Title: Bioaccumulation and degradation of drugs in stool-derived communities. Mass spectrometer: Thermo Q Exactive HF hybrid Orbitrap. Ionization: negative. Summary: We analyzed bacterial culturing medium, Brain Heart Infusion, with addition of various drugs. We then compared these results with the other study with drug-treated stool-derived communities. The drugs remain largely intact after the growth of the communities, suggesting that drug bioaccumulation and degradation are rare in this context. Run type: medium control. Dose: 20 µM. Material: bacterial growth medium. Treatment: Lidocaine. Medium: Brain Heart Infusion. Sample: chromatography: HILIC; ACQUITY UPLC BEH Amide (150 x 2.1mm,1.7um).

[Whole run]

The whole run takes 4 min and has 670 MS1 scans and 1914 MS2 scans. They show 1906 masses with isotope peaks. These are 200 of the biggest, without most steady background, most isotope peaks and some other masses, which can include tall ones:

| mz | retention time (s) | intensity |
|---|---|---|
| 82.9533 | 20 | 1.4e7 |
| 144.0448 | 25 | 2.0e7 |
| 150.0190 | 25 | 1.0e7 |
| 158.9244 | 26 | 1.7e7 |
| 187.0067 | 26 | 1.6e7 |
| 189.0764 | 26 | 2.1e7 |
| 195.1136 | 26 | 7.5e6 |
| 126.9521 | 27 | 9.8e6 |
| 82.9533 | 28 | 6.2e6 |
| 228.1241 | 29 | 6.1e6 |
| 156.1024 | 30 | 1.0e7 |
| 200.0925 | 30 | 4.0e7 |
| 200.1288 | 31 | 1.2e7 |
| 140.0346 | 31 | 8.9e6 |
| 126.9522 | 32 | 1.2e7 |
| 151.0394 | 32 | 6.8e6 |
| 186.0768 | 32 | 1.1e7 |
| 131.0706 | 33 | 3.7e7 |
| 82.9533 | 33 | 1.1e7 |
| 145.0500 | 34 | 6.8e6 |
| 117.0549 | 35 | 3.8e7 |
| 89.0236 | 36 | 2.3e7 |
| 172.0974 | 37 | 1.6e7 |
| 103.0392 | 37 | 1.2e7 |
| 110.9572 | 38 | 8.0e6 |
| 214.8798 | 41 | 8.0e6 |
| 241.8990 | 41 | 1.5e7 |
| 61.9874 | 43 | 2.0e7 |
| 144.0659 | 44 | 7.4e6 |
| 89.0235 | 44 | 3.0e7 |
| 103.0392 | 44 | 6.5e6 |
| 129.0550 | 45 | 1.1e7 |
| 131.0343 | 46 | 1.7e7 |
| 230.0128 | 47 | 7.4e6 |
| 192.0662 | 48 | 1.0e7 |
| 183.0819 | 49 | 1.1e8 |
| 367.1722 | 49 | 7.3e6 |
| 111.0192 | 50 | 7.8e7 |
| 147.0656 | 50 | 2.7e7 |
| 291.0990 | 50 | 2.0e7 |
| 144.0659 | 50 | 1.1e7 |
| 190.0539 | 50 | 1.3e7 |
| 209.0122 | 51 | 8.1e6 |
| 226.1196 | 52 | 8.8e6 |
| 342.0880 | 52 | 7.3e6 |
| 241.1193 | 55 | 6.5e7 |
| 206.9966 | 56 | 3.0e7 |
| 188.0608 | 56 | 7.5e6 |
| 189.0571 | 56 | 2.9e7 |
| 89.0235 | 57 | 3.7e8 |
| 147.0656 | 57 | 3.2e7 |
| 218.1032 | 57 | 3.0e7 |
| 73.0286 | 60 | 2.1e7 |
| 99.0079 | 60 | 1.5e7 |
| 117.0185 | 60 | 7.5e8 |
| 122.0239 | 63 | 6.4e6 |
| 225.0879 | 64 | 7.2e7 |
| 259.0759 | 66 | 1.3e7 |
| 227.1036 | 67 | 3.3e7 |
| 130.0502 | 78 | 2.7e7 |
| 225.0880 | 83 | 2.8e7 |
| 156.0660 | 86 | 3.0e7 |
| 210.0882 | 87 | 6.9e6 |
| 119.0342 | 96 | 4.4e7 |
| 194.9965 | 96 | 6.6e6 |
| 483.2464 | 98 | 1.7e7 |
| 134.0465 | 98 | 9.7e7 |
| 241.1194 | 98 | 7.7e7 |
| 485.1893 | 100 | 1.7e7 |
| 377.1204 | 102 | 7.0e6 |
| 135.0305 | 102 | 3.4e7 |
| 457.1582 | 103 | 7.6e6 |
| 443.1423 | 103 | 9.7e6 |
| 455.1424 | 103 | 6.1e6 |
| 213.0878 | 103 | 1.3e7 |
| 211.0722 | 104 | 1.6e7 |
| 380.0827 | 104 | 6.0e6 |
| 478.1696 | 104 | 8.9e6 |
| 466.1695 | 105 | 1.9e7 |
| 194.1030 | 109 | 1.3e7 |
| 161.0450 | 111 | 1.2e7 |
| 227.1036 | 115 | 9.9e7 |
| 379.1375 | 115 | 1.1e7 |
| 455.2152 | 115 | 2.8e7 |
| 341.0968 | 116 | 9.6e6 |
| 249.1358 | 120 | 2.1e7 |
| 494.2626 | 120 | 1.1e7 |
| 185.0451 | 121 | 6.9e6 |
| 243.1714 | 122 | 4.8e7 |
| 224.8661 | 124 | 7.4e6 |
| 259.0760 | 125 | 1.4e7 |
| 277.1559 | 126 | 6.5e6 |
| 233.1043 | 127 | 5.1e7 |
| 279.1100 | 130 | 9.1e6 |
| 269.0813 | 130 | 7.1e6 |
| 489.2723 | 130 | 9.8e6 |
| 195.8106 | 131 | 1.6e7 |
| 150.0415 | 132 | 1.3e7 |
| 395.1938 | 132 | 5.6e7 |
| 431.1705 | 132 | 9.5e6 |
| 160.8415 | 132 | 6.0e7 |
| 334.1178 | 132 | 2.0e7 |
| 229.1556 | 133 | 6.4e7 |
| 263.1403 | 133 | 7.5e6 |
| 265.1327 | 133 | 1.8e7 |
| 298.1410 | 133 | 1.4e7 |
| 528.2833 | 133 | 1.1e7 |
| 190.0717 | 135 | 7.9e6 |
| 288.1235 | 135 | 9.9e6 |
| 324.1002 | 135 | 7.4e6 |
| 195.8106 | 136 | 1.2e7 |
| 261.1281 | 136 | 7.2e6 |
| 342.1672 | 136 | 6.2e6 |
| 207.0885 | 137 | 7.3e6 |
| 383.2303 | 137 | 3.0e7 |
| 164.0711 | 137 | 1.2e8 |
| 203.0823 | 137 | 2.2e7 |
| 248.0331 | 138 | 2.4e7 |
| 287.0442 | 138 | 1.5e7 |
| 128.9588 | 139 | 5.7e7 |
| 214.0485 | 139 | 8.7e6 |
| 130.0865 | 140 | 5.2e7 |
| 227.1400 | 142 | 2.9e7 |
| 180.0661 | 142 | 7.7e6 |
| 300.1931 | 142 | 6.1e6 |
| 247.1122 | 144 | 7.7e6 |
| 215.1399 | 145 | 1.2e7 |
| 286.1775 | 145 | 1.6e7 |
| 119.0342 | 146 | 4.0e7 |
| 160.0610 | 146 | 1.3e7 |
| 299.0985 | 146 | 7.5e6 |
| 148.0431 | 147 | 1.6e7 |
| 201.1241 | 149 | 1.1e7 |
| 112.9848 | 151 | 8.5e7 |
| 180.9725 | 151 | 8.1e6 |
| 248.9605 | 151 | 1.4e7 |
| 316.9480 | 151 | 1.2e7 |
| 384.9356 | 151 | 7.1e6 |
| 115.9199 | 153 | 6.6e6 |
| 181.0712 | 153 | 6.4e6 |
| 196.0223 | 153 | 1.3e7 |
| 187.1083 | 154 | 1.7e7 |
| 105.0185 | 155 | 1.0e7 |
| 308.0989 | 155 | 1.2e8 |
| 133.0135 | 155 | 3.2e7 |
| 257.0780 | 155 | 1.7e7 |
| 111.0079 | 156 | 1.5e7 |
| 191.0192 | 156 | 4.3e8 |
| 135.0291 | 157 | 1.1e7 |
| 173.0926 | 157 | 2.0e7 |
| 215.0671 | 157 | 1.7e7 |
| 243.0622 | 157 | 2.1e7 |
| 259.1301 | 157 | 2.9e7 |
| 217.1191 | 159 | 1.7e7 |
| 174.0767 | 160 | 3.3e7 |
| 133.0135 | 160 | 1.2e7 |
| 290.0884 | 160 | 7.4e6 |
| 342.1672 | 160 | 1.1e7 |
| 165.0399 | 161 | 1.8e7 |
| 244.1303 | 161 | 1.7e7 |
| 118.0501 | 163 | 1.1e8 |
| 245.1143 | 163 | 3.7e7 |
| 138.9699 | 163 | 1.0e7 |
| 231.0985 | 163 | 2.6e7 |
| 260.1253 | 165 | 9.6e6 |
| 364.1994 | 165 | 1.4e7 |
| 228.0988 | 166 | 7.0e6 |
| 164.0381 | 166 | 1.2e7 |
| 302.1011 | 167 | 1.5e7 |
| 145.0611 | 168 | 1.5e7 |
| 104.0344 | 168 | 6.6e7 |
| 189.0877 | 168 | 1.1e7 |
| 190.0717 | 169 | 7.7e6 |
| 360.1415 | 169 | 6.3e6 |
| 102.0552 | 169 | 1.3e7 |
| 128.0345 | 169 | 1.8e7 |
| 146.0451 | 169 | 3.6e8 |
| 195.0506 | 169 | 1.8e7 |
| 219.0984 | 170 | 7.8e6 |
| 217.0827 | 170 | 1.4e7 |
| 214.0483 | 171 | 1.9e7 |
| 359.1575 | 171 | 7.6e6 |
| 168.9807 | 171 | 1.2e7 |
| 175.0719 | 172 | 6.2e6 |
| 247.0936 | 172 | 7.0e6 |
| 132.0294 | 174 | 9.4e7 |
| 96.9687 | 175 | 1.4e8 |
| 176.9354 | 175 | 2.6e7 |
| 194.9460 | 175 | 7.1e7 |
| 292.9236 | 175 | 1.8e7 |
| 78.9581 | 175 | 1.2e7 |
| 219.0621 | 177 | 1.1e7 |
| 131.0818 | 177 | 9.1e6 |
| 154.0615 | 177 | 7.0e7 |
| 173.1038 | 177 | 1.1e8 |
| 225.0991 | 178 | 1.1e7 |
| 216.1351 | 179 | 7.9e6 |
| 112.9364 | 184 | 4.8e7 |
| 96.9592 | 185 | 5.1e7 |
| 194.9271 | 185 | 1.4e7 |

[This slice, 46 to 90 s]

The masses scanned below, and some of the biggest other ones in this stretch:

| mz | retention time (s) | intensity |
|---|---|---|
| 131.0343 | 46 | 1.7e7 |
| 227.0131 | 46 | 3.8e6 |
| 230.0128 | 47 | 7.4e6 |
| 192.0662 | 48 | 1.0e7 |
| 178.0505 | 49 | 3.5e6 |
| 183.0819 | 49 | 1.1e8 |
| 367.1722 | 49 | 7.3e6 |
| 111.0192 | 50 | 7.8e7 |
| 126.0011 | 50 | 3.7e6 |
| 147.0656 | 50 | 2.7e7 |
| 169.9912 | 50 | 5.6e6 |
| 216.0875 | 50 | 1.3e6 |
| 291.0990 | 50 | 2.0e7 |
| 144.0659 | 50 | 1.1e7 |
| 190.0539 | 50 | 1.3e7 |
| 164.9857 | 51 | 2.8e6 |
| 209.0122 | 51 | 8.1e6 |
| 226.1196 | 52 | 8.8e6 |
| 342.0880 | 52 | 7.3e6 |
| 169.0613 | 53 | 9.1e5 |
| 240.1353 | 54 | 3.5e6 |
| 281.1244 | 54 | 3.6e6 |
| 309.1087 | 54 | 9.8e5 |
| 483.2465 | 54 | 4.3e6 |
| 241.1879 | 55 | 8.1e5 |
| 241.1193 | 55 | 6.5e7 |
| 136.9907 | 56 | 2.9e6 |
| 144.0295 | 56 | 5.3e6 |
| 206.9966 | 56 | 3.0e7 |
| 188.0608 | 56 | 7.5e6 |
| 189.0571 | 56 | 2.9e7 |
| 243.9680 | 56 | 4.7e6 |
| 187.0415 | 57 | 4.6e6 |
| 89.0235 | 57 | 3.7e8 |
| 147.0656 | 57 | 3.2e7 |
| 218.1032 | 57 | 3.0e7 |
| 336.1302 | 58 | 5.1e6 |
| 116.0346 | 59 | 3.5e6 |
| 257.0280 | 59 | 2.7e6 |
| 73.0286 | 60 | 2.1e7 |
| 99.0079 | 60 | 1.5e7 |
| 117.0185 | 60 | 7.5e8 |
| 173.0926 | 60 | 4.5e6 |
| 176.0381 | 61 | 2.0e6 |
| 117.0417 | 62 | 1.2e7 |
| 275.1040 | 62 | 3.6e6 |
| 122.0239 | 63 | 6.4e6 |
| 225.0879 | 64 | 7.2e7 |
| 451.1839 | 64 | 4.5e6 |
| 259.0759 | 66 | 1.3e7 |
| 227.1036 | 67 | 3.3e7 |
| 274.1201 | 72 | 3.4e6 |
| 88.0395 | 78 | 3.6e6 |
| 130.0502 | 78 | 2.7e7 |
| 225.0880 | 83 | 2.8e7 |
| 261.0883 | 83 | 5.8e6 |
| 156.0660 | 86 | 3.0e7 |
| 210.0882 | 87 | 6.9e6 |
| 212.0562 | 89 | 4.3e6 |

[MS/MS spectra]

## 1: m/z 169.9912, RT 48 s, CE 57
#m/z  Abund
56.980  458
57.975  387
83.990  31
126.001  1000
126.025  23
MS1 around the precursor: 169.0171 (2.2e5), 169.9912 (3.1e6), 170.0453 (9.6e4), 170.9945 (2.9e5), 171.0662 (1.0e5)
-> Likely formula C6H5NO3S ([M-H]-, ion C6H4NO3S-). Confidence 0.99.
Structure candidates for C6H5NO3S [M-H]-, most likely first: 0.23 2-acetyl-1,3-thiazole-4-carboxylic acid, CC(=O)c1nc(C(=O)O)cs1; 0.04 5-acetyl-1,3-thiazole-2-carboxylic acid, CC(=O)c1cnc(C(=O)O)s1; 0.03 2-acetyl-1,3-thiazole-5-carboxylic acid, CC(=O)c1ncc(C(=O)O)s1; 0.70 something else
Assigned peaks: m/z 56.980 C2HS-; m/z 57.975 CNS-; m/z 126.001 C5H4NOS-

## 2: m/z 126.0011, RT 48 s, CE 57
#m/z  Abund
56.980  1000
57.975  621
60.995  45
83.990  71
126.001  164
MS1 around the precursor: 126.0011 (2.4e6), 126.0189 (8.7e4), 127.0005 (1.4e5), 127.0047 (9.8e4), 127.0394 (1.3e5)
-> Elutes with scan 1, which has this ion among its fragments, so it may be a piece broken off in the ion source. Without that clue: Likely formula C5H5NOS ([M-H]-, ion C5H4NOS-). Confidence 0.99.
Structure candidates for C5H5NOS [M-H]-, most likely first: 0.11 2-sulfanyl-1H-pyridin-4-one, O=c1cc[nH]c(S)c1; 0.04 2-Acetylthiazole, CC(=O)c1nccs1; 0.85 something else
Assigned peaks: m/z 56.980 C2HS-; m/z 57.975 CNS-; m/z 83.990 C3H2NS-; m/z 126.001 C5H4NOS- (precursor)

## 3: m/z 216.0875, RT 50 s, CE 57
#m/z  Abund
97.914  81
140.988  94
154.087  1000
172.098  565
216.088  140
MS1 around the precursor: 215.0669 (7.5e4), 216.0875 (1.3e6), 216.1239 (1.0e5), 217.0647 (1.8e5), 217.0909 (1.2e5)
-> Composition C9H14NO5-; not identified further. Confidence 0.95.
Structure candidates for C9H15NO5 [M-H]-, most likely first: 0.28 CJ-15, CC(C)(CO)C(O)C(=O)NC=CC(=O)O; 0.12 2-(7-hydroxyazepan-2-yl)propanedioic acid, O=C(O)C(C(=O)O)C1CCCCC(O)N1; 0.05 6-amino-3,3-dimethyl-2-oxoheptanedioic acid, CC(C)(CCC(N)C(=O)O)C(=O)C(=O)O; 0.55 something else
Assigned peaks: m/z 154.087 C8H12NO2-; m/z 172.098 C8H14NO3-; m/z 216.088 C9H14NO5- (precursor)

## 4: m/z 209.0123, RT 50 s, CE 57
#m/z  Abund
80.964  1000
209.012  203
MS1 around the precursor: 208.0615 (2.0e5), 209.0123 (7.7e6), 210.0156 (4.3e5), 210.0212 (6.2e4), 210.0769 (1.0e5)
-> Likely formula C6H10O6S ([M-H]-, ion C6H9O6S-). Confidence 1.00.
Assigned peaks: m/z 80.964 HO3S-; m/z 209.012 C6H9O6S- (precursor)

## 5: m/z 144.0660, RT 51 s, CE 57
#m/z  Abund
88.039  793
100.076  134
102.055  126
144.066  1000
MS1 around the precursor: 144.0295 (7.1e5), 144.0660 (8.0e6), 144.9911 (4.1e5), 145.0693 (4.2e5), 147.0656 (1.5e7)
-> Likely formula C6H11NO3 ([M-H]-, ion C6H10NO3-). Confidence 0.99. Class: Carboxylic acids and derivatives.
Structure candidates for C6H11NO3 [M-H]-, most likely first: 0.43 N-Propionylalanine, CCC(=O)NC(C)C(=O)O; 0.03 4-acetamidobutanoate, CC(=O)NCCCC(=O)O; 0.54 something else
Assigned peaks: m/z 88.039 C3H6NO2-; m/z 100.076 C5H10NO-; m/z 102.055 C4H8NO2-; m/z 144.066 C6H10NO3- (precursor)

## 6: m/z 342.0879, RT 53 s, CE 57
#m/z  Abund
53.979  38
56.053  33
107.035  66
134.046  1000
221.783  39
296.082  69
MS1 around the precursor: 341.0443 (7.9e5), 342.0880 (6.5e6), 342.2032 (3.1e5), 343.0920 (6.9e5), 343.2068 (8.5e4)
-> Composition C12H16N5O5S-; not identified further. Confidence 1.00.
Assigned peaks: m/z 134.046 C5H4N5-; m/z 296.082 C11H14N5O3S-

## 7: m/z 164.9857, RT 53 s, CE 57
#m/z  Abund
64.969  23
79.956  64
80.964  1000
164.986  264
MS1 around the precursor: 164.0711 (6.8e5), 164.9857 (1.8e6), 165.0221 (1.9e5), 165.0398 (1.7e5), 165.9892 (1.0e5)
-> Likely formula C4H6O5S ([M-H]-, ion C4H5O5S-). Confidence 0.99.
Structure candidates for C4H6O5S [M-H]-, most likely first: 0.20 5-oxooxolane-3-sulfonic acid, O=C1CC(S(=O)(=O)O)CO1; 0.10 5-oxooxolane-2-sulfonic acid, O=C1CCC(S(=O)(=O)O)O1; 0.04 2-oxooxolane-3-sulfonic acid, O=C1OCCC1S(=O)(=O)O; 0.66 something else
Assigned peaks: m/z 80.964 HO3S-; m/z 164.986 C4H5O5S- (precursor)

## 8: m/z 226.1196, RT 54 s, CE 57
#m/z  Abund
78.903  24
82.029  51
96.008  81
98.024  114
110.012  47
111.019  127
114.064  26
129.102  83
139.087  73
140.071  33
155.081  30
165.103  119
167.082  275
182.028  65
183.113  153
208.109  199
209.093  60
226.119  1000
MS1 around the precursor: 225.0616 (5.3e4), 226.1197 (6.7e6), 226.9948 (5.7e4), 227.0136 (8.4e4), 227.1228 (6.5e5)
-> Likely formula C10H17N3O3 ([M-H]-, ion C10H16N3O3-). Confidence 0.98. Class: Carboxylic acids and derivatives.
Structure candidates for C10H17N3O3 [M-H]-, most likely first: 0.44 CC(C)CC1NC(=O)C(CC(N)=O)NC1=O; 0.21 Cordycedipeptide A, CCC(C)C1NC(=O)C(CC(N)=O)NC1=O; 0.35 something else
Assigned peaks: m/z 82.029 C4H4NO-; m/z 96.008 C4H2NO2-; m/z 98.024 C4H4NO2-; m/z 111.019 C4H3N2O2-; m/z 129.102 C6H13N2O-; m/z 139.087 C7H11N2O-; m/z 140.071 C7H10NO2-; m/z 155.081 C7H11N2O2-; m/z 165.103 C9H13N2O-; m/z 167.082 C8H11N2O2-; m/z 183.113 C9H15N2O2-; m/z 208.109 C10H14N3O2-; m/z 209.093 C10H13N2O3-; m/z 226.119 C10H16N3O3- (precursor)

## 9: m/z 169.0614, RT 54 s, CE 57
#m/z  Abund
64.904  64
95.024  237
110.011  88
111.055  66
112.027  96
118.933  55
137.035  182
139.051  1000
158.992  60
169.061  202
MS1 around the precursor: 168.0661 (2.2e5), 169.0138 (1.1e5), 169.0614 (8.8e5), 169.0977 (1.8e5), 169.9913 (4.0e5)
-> Best ion formula, uncertain: C7H9N2O3-. Confidence 0.86.
Assigned peaks: m/z 95.024 C4H3N2O-; m/z 111.055 C5H7N2O-; m/z 137.035 C6H5N2O2-; m/z 139.051 C6H7N2O2-; m/z 169.061 C7H9N2O3- (precursor)

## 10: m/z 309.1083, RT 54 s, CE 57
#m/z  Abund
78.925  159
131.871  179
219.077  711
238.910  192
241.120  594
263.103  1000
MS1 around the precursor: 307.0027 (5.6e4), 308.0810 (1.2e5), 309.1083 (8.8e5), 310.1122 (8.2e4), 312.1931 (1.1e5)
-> Composition C14H17N2O6-; not identified further. Confidence 0.97.
Assigned peaks: m/z 219.077 C11H11N2O3-; m/z 263.103 C13H15N2O4-

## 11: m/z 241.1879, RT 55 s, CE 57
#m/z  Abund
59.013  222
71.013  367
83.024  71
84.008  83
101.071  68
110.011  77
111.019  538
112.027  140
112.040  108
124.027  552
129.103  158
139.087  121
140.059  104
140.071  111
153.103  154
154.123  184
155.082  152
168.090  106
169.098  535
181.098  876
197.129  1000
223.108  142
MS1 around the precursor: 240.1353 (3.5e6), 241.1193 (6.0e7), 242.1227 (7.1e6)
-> Not annotated. The spectrum may be mixed.

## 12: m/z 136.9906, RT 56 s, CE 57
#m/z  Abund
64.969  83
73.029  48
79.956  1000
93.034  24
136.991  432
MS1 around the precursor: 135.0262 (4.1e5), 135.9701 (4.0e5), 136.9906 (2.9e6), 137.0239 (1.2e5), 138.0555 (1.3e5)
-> Likely formula C3H6O4S ([M-H]-, ion C3H5O4S-). Confidence 0.99.
Structure candidates for C3H6O4S [M-H]-, most likely first: 0.12 2-oxopropane-1-sulfonic acid, CC(=O)CS(=O)(=O)O; 0.04 oxiran-2-ylmethanesulfonic acid, O=S(=O)(O)CC1CO1; 0.84 something else
Assigned peaks: m/z 64.969 HO2S-; m/z 73.029 C3H5O2-; m/z 136.991 C3H5O4S- (precursor)

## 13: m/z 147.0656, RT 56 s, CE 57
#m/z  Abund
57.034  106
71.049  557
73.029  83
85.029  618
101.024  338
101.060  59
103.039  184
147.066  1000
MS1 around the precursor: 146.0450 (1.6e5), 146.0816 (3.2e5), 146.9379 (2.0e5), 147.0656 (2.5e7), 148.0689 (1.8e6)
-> Composition C6H11O4-; not identified further. Confidence 1.00.
Assigned peaks: m/z 57.034 C3H5O-; m/z 71.049 C4H7O-; m/z 73.029 C3H5O2-; m/z 85.029 C4H5O2-; m/z 101.024 C4H5O3-; m/z 101.060 C5H9O2-; m/z 103.039 C4H7O3-; m/z 147.066 C6H11O4- (precursor)

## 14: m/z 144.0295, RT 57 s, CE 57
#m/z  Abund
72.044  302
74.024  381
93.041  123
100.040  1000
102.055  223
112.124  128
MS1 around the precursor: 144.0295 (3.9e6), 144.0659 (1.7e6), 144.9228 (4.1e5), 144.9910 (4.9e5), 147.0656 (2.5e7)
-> Likely formula C5H7NO4 ([M-H]-, ion C5H6NO4-). Confidence 0.87.
Structure candidates for C5H7NO4 [M-H]-, most likely first: 0.18 2-(2-oxopropanoylamino)acetic acid, CC(=O)C(=O)NCC(=O)O; 0.04 2-(oxaldehydoylamino)propanoic acid, CC(NC(=O)C=O)C(=O)O; 0.78 something else
Assigned peaks: m/z 72.044 C3H6NO-; m/z 74.024 C2H4NO2-; m/z 100.040 C4H6NO2-

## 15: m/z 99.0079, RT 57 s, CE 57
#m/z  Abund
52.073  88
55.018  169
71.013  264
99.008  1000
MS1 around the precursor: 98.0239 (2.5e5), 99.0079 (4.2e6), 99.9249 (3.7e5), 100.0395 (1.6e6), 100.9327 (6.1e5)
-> Likely formula C4H4O3 ([M-H]-, ion C4H3O3-). Confidence 0.76.
Structure candidates for C4H4O3 [M-H]-, most likely first: 0.37 Succinic anhydride, O=C1CCC(=O)O1; 0.05 1-(2,4-dioxabicyclo[1.1.0]butan-1-yl)ethanone, CC(=O)C12OC1O2; 0.04 3,6-dioxabicyclo[3.1.0]hexan-2-one, O=C1OCC2OC12; 0.54 something else
Assigned peaks: m/z 55.018 C3H3O-; m/z 71.013 C3H3O2-; m/z 99.008 C4H3O3- (precursor)

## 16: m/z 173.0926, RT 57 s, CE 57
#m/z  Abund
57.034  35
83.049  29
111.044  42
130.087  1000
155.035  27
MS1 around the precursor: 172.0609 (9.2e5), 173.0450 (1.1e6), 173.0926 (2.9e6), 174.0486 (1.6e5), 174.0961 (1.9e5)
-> Likely formula C7H14N2O3 ([M-H]-, ion C7H13N2O3-). Confidence 0.99. Class: Carboxylic acids and derivatives.
Structure candidates for C7H14N2O3 [M-H]-, most likely first: 0.19 CC(C)CC(NC(N)=O)C(=O)O; 0.15 2-(carbamoylamino)-3-methylpentanoic acid, CCC(C)C(NC(N)=O)C(=O)O; 0.66 something else
Assigned peaks: m/z 111.044 C6H7O2-; m/z 130.087 C6H12NO2-

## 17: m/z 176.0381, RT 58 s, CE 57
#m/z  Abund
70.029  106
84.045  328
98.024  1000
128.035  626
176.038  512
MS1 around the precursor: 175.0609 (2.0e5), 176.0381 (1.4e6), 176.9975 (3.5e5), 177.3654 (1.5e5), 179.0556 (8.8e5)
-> [M-H]- of C6H11NO3S, probably N-formyl-l-methionine, CSCCC(NC=O)C(=O)O. Confidence 0.74. Class: Carboxylic acids and derivatives.
Structure candidates for C6H11NO3S [M-H]-, most likely first: 0.74 N-formyl-l-methionine, CSCCC(NC=O)C(=O)O; 0.26 something else
Assigned peaks: m/z 70.029 C3H4NO-; m/z 84.045 C4H6NO-; m/z 98.024 C4H4NO2-; m/z 128.035 C5H6NO3-; m/z 176.038 C6H10NO3S- (precursor)

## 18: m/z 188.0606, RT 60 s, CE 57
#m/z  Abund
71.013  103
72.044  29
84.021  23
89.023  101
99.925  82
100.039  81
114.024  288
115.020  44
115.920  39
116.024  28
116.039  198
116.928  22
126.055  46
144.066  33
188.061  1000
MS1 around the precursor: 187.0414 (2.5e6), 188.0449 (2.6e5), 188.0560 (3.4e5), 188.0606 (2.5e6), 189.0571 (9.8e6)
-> Not annotated.

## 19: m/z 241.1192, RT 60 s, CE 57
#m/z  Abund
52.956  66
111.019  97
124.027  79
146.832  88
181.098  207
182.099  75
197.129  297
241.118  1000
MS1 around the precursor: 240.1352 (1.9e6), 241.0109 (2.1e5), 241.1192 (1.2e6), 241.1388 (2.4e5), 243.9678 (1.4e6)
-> Best ion formula, uncertain: C11H17N2O4-. Confidence 0.78.
Assigned peaks: m/z 111.019 C4H3N2O2-; m/z 181.098 C9H13N2O2-; m/z 197.129 C10H17N2O2-; m/z 241.118 C11H17N2O4- (precursor)

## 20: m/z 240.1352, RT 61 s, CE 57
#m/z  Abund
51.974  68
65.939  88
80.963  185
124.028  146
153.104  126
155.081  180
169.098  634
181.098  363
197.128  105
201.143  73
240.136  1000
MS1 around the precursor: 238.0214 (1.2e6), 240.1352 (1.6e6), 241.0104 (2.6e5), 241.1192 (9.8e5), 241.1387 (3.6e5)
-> [M-H]- of C11H19N3O3; a weak lead is CC(C)CC1NC(=O)C(CCC(N)=O)NC1=O or something close to it. Confidence 0.52. Class: Carboxylic acids and derivatives.
Assigned peaks: m/z 153.104 C8H13N2O-; m/z 155.081 C7H11N2O2-; m/z 169.098 C8H13N2O2-; m/z 181.098 C9H13N2O2-; m/z 197.128 C10H17N2O2-; m/z 240.136 C11H18N3O3- (precursor)

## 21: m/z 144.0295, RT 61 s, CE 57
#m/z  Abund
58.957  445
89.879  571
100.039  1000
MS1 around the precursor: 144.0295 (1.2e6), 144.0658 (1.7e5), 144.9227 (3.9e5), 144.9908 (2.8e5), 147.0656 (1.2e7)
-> Best ion formula, uncertain: C5H6NO4-.

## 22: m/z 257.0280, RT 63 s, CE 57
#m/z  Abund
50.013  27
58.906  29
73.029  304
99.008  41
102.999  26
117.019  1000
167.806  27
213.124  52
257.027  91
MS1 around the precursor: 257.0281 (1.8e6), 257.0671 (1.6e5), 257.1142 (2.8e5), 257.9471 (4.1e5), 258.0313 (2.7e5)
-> Best ion formula, uncertain: C10H9O8-. This scan alone may not settle the call. Confidence 0.69.
Assigned peaks: m/z 73.029 C3H5O2-; m/z 99.008 C4H3O3-; m/z 117.019 C4H5O4-; m/z 257.027 C10H9O8- (precursor)

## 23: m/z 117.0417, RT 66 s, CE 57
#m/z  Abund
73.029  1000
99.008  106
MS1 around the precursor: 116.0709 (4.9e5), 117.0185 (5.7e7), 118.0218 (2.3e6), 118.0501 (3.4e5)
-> Best ion formula, uncertain: C2H5N4O2-. This scan alone may not settle the call. Confidence 0.74. The spectrum may be mixed.
Structure candidates for C2H6N4O2 [M-H]-, most likely first: 0.18 Biurea, NC(=O)NNC(N)=O; 0.82 something else

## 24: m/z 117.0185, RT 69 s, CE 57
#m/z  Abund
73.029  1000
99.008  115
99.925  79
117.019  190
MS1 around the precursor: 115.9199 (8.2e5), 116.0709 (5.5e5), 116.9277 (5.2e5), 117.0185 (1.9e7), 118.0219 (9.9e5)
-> [M-H]- of C4H6O4, probably Succinic acid, O=C(O)CCC(=O)O. Confidence 0.74.
Structure candidates for C4H6O4 [M-H]-, most likely first: 0.74 Succinic acid, O=C(O)CCC(=O)O; 0.26 something else
Assigned peaks: m/z 73.029 C3H5O2-; m/z 99.008 C4H3O3-; m/z 117.019 C4H5O4- (precursor)

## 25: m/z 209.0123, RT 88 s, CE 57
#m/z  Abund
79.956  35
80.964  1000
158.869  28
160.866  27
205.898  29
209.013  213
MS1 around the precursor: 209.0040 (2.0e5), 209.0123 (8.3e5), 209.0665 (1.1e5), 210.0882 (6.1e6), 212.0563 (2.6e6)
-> Best ion formula, uncertain: C6H9O6S-. Confidence 0.85.
Structure candidates for C6H10O6S [M-H]-, most likely first: 0.14 1-methoxy-1,4-dioxopentane-3-sulfonic acid, COC(=O)CC(C(C)=O)S(=O)(=O)O; 0.05 1-methoxy-1,4-dioxopentane-2-sulfonic acid, COC(=O)C(CC(C)=O)S(=O)(=O)O; 0.04 2-hydroxy-3-(3-hydroxyprop-1-ynoxy)propane-1-sulfonic acid, O=S(=O)(O)CC(O)COC#CCO; 0.77 something else
Assigned peaks: m/z 80.964 HO3S-; m/z 209.013 C6H9O6S- (precursor)

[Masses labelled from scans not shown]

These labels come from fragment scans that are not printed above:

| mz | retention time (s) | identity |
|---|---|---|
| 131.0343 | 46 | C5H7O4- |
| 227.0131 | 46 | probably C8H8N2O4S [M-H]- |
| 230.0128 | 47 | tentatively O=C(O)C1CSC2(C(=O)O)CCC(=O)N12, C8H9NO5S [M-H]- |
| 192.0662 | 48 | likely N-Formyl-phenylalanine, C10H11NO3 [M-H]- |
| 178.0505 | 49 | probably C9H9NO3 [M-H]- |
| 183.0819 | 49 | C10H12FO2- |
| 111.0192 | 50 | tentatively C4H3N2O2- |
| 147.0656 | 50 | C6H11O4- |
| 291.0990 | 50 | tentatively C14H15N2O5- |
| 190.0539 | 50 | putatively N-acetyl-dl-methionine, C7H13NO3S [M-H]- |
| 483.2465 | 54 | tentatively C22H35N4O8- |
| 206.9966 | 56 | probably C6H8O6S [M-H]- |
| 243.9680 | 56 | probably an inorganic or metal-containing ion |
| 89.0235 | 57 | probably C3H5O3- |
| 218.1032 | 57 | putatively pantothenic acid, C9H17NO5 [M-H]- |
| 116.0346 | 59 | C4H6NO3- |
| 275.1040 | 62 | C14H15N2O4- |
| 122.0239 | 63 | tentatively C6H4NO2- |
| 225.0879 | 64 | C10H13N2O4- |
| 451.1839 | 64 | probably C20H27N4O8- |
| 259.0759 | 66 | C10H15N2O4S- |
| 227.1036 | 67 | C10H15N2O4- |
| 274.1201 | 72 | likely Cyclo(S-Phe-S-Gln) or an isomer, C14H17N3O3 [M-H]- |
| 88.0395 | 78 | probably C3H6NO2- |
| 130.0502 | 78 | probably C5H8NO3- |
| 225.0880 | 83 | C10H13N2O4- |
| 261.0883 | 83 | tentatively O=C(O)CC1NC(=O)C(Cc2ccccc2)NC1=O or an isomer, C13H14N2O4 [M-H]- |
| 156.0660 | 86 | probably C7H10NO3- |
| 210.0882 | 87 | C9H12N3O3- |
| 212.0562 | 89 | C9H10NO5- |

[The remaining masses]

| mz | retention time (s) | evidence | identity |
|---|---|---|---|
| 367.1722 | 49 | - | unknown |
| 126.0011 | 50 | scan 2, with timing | C5H4NOS-, probably an in-source fragment of the molecule that gives 169.9912 (C6H5NO3S) |
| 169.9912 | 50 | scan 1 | probably C6H5NO3S [M-H]- |
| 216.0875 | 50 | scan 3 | C9H14NO5- |
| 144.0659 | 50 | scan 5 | probably C6H11NO3 [M-H]- |
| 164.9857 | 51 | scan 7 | probably C4H6O5S [M-H]- |
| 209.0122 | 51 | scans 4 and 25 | probably C6H10O6S [M-H]- |
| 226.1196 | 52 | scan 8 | probably C10H17N3O3 [M-H]- |
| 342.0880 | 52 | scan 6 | C12H16N5O5S- |
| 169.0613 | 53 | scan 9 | tentatively C7H9N2O3- |
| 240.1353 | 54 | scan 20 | tentatively CC(C)CC1NC(=O)C(CCC(N)=O)NC1=O or an isomer, C11H19N3O3 [M-H]- |
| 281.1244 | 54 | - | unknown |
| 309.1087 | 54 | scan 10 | C14H17N2O6- |
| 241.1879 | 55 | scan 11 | unknown |
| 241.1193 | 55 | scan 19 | tentatively C11H17N2O4- |
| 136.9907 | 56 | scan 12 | probably C3H6O4S [M-H]- |
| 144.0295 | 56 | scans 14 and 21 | probably C5H7NO4 [M-H]- |
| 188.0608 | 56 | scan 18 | unknown |
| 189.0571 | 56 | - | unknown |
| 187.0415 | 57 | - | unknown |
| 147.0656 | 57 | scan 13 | C6H11O4- |
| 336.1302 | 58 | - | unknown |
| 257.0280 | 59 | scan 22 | tentatively C10H9O8- |
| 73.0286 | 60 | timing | probably an in-source fragment of the molecule that gives 117.0185 (likely Succinic acid) |
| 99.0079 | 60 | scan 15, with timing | C4H3O3-, probably an in-source fragment of the molecule that gives 117.0185 (likely Succinic acid) |
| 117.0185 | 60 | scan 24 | likely Succinic acid, C4H6O4 [M-H]- |
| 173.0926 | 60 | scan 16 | probably C7H14N2O3 [M-H]- |
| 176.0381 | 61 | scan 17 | likely N-formyl-l-methionine, C6H11NO3S [M-H]- |
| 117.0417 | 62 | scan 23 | tentatively C2H5N4O2- (the spectrum may be mixed) |

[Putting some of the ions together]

- At 50 s, 2 masses probably come from one molecule, C6H5NO3S: 169.9912 [M-H]- and 126.0011 fragment.
- At 60 s, 3 masses probably come from one molecule, likely Succinic acid (C4H6O4): 117.0185 [M-H]-, 73.0286 fragment and 99.0079 fragment.